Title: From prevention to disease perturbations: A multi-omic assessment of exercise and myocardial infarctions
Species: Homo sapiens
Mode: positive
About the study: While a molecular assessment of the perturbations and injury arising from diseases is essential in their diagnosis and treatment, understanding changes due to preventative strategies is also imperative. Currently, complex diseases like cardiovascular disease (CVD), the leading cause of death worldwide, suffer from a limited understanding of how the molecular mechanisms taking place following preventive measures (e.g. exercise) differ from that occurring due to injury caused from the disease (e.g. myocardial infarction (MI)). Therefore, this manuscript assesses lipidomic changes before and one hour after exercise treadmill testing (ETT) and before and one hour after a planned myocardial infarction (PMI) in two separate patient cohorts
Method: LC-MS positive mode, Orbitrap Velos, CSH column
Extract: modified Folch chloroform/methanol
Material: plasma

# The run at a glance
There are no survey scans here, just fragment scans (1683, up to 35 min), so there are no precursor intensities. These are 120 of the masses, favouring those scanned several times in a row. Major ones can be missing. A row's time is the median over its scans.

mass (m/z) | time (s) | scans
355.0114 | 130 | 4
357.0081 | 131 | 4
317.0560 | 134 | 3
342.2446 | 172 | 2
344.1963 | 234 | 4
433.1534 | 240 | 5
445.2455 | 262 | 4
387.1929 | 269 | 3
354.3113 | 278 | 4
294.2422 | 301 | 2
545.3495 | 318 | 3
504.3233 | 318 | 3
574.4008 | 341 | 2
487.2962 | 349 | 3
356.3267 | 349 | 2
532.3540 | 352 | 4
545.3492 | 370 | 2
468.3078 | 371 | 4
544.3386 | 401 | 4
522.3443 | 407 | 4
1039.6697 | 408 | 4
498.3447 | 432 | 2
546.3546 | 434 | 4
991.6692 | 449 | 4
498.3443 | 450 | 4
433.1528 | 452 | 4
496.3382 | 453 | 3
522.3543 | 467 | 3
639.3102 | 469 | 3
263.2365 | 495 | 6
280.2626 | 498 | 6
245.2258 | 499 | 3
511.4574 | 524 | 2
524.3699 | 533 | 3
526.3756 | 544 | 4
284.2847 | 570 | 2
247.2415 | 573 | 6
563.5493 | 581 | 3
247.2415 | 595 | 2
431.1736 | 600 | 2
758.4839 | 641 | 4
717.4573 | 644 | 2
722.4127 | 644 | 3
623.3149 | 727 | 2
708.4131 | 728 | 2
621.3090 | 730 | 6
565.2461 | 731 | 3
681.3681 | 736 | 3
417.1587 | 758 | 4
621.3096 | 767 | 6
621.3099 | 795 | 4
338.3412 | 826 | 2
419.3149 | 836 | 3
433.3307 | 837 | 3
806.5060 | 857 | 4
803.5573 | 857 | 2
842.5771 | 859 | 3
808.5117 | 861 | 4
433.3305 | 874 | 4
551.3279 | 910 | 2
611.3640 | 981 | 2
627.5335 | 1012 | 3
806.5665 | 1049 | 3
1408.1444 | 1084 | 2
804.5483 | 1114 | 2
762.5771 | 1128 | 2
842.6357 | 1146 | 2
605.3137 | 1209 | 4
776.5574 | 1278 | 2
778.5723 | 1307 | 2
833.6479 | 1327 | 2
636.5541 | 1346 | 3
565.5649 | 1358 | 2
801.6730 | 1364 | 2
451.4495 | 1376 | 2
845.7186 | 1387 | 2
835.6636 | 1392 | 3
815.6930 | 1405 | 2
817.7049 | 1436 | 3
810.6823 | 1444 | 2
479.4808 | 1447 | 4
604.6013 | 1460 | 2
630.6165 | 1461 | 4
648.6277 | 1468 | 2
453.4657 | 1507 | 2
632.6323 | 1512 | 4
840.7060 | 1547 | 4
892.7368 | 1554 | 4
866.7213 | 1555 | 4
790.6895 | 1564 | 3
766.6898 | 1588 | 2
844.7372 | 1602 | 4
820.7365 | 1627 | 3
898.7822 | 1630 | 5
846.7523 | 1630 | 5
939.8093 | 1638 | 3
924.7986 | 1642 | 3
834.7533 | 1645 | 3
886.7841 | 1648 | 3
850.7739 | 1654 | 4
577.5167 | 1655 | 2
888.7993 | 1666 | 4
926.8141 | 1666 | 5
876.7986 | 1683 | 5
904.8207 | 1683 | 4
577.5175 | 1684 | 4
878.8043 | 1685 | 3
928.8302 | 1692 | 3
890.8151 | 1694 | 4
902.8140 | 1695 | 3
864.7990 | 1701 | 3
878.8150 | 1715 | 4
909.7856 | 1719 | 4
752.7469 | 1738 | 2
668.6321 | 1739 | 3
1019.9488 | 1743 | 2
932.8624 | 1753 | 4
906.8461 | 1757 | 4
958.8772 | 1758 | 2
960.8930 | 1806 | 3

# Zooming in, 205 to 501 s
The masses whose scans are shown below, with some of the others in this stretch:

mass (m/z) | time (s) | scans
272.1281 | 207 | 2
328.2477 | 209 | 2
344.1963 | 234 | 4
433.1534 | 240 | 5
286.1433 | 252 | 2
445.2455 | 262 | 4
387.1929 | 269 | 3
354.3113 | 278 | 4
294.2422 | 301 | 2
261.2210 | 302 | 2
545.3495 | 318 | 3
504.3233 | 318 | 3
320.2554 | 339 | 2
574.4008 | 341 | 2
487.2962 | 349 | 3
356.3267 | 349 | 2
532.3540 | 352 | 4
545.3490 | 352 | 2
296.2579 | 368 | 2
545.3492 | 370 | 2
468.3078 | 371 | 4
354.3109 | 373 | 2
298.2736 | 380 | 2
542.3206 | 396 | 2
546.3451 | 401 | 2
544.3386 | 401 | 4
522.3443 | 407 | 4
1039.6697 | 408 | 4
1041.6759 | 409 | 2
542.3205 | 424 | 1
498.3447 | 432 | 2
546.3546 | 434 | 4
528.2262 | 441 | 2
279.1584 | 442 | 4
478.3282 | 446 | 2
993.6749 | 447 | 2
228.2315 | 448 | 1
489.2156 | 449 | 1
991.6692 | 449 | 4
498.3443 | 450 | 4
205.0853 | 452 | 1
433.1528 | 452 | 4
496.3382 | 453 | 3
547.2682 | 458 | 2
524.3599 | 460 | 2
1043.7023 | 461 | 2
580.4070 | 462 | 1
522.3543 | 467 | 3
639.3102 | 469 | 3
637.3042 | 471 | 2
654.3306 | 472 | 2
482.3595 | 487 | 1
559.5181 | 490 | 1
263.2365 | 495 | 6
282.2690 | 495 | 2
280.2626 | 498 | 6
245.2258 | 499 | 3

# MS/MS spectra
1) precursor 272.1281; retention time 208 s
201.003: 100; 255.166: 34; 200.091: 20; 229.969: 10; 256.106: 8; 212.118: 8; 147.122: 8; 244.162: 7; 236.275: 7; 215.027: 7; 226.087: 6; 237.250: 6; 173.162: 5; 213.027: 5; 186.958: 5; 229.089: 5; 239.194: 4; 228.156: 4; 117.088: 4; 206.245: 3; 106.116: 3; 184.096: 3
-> Composition C16H18NO3+; not identified further. A better scan would help confirm this. Some main peaks are unassigned, so the spectrum may be mixed.

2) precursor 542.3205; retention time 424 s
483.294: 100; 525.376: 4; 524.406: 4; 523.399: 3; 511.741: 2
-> Composition C26H50NNaO7P+; not identified further. A better scan would help confirm this. Some main peaks are unassigned, so the spectrum may be mixed.

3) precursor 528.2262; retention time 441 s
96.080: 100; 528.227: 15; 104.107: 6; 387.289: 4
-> Small ions: 104.107 C5H14NO+, 96.080 C6H10N+. Formula: undetermined. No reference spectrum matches.

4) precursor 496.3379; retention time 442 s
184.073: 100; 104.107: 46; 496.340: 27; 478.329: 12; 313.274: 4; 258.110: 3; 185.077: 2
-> Fragments are those of a lysophosphatidylcholine. Mass fits LPC 16:0, C24H50NO7P, as [M+H]+.
Peaks: m/z 496.340 C24H51NO7P+ (precursor); m/z 478.329 C24H49NO6P+ (H2O lost); m/z 313.274 C19H37O3+ (C5H14NO4P lost); m/z 184.073 C5H15NO4P+; m/z 104.107 C5H14NO+

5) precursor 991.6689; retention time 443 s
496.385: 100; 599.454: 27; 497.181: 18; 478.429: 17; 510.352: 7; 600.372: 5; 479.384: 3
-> Comes out with scan 4, and the two masses fit one molecule, C24H50NO7P, as [M+H]+ there and [2M+H]+ here. The ion is then C48H101N2O14P2+.

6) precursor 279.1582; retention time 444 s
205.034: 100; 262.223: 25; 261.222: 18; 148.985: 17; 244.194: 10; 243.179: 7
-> Composition C16H23O4+; not identified further. A better scan would help confirm this. Some main peaks are unassigned, so the spectrum may be mixed.

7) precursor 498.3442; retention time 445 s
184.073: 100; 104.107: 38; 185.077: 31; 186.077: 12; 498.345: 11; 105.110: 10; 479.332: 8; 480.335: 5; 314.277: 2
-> Ion formula probably C24H51NO7P+. The selected precursor is its M+2 isotope peak. (p = 0.70)

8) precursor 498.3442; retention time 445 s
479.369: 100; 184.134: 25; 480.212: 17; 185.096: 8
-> Ion formula probably C24H51NO7P+. The selected precursor is its M+2 isotope peak.

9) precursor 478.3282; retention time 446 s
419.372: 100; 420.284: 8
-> Composition C24H49NO6P+; not identified further. A better scan would help confirm this.

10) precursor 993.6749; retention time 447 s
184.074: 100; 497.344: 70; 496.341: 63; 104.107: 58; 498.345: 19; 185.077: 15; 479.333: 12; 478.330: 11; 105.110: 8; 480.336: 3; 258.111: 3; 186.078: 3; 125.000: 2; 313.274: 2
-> Ion formula probably C48H101N2O14P2+. The selected precursor is its M+2 isotope peak. (p = 0.78)

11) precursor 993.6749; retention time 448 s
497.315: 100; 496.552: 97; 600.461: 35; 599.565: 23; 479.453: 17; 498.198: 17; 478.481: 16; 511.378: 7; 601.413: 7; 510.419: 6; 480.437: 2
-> Ion formula probably C48H101N2O14P2+. The selected precursor is its M+2 isotope peak. (p = 0.87)

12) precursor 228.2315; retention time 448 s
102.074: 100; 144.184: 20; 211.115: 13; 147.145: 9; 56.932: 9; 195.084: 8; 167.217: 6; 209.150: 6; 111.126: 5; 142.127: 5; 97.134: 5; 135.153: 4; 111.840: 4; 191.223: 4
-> Ion formula probably C14H30NO+. A better scan would help confirm this.

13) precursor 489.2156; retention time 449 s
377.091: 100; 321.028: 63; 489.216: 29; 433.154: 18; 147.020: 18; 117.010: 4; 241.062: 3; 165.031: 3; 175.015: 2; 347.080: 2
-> Neutral losses: C4H8 to 433.154. Candidate ion formulas, none certain: C23H39O7P2+, score 0.37; C28H35NaO4P+, score 0.09. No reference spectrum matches.

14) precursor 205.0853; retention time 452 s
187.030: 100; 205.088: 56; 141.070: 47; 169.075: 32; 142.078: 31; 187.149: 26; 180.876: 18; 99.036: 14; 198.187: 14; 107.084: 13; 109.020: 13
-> Ion formula probably C12H13O3+. A better scan would help confirm this.

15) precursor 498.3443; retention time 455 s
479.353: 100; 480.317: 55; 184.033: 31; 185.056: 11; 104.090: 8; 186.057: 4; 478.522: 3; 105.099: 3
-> Ion formula probably C24H51NO7P+. The selected precursor is its M+2 isotope peak.

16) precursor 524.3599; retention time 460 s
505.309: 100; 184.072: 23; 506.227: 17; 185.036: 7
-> Ion formula probably C26H53NO7P+. The selected precursor is its M+2 isotope peak.

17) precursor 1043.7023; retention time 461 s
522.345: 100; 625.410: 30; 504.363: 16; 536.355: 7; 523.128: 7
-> Ion formula probably C52H105N2O14P2+. A better scan would help confirm this. Some main peaks are unassigned, so the spectrum may be mixed.

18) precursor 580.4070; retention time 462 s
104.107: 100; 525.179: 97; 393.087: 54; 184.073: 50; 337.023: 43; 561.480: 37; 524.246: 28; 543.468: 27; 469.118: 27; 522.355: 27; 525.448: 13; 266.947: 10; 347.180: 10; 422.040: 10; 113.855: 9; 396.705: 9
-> Ion formula probably C28H59N3O7P+. A better scan would help confirm this. Some main peaks are unassigned, so the spectrum may be mixed.

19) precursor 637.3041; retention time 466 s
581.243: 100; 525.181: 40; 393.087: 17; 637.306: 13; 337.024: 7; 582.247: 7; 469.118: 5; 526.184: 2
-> Neutral losses: C4H8 to 581.243. Candidate ion formulas, none certain: C27H50NaO15+, score 0.28. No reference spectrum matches.

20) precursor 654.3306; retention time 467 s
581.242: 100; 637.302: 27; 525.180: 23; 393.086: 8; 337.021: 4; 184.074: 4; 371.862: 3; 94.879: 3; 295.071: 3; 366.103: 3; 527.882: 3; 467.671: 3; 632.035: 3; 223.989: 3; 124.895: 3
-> Ion formula probably C33H54NO8P2+. (p = 0.58).
Peaks: m/z 581.242 C29H43O8P2+ (C4H11N lost); m/z 525.180 C25H35O8P2+ (C8H19N lost); m/z 393.086 C15H23O8P2+
Structure candidates for C33H50O8P2 [M+NH4]+, most likely first: 0.33 CC(C)(C)c1ccc(OP2(=O)OCC3(CO2)COP(=O)(Oc2ccc(C(C)(C)C)cc2C(C)(C)C)OC3)c(C(C)(C)C)c1; 0.67 something else

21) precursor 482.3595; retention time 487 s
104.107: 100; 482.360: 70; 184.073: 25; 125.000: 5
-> Likely the lipid LPC O-16:0 (C24H52NO6P, [M+H]+). (p = 0.84).
Peaks: m/z 482.360 C24H53NO6P+ (precursor); m/z 184.073 C5H15NO4P+; m/z 125.000 C2H6O4P+; m/z 104.107 C5H14NO+

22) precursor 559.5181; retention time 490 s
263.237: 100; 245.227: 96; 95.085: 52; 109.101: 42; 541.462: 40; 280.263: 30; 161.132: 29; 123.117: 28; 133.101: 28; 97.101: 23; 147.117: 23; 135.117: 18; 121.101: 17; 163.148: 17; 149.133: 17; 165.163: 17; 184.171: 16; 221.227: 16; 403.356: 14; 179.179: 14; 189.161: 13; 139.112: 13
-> Composition C36H67N2O2+; not identified further. (p = 0.90).
Peaks: m/z 403.356 C27H47O2+ (C9H20N2 lost); m/z 280.263 C18H34NO+; m/z 263.237 C18H31O+; m/z 245.227 C18H29+; m/z 221.227 C16H29+; m/z 179.179 C13H23+; m/z 165.163 C12H21+; m/z 163.148 C12H19+; m/z 161.132 C12H17+; m/z 149.133 C11H17+; m/z 147.117 C11H15+; m/z 139.112 C9H15O+; m/z 135.117 C10H15+; m/z 133.101 C10H13+; m/z 123.117 C9H15+; m/z 121.101 C9H13+; m/z 109.101 C8H13+; m/z 97.101 C7H13+; m/z 95.085 C7H11+

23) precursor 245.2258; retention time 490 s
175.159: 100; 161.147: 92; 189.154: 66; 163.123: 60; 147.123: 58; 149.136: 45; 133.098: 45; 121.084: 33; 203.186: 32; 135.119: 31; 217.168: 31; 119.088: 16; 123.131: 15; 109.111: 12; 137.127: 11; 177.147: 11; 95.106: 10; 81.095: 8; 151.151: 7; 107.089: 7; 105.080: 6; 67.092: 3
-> Ion formula probably C18H29+. Possibly formed in the source. Some main peaks are unassigned, so the spectrum may be mixed.

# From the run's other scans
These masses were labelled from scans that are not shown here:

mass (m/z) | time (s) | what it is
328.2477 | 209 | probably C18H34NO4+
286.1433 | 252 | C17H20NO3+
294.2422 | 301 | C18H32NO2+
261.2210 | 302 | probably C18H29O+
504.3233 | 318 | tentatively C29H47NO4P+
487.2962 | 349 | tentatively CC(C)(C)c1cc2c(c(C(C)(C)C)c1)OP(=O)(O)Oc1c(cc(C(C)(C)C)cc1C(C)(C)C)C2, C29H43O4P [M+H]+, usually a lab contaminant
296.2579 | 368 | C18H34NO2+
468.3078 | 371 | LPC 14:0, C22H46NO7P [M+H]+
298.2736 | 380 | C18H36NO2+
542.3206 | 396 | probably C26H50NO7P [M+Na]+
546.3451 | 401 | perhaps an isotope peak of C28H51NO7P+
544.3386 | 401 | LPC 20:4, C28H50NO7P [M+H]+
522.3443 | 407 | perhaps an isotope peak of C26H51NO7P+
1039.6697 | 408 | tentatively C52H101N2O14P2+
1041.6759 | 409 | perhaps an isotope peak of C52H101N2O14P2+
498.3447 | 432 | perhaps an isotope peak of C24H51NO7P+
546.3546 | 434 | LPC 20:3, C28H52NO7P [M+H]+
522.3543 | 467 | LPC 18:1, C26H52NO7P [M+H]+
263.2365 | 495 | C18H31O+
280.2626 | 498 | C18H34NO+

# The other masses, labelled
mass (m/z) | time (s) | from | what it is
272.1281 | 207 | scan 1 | probably C16H18NO3+ (the spectrum may be mixed)
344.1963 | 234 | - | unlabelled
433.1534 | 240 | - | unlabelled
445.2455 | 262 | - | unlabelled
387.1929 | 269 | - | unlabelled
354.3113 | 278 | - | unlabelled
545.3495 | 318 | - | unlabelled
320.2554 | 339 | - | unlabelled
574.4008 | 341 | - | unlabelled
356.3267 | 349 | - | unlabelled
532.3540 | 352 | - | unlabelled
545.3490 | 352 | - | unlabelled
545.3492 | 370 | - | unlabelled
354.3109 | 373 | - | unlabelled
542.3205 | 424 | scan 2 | probably C26H50NNaO7P+ (the spectrum may be mixed)
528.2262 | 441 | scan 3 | unlabelled
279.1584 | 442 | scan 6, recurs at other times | probably C16H23O4+ (the spectrum may be mixed) (perhaps background, or a peak's tail)
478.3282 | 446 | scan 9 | probably C24H49NO6P+
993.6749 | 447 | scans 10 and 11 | perhaps an isotope peak of C48H101N2O14P2+
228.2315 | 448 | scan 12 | tentatively C14H30NO+
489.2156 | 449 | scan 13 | unlabelled
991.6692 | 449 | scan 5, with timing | probably [2M+H]+ of the molecule that gives 496.3382 (LPC 16:0)
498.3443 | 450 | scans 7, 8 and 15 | perhaps an isotope peak of C24H51NO7P+
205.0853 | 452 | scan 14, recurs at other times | tentatively C12H13O3+ (perhaps background, or a peak's tail)
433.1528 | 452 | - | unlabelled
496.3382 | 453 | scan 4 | LPC 16:0, C24H50NO7P [M+H]+
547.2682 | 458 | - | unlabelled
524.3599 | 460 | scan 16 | perhaps an isotope peak of C26H53NO7P+
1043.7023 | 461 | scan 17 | tentatively C52H105N2O14P2+ (the spectrum may be mixed)
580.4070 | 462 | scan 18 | tentatively C28H59N3O7P+ (the spectrum may be mixed)
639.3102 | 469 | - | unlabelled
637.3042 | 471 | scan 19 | unlabelled
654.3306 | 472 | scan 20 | tentatively C33H54NO8P2+
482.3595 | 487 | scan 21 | likely LPC O-16:0, C24H52NO6P [M+H]+
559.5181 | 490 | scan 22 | C36H67N2O2+
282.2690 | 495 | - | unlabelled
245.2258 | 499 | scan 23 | tentatively C18H29+ (the spectrum may be mixed)

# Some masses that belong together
- At 453 s, 2 masses probably come from one molecule, LPC 16:0 (C24H50NO7P): 496.3382 [M+H]+ and 991.6692 [2M+H]+.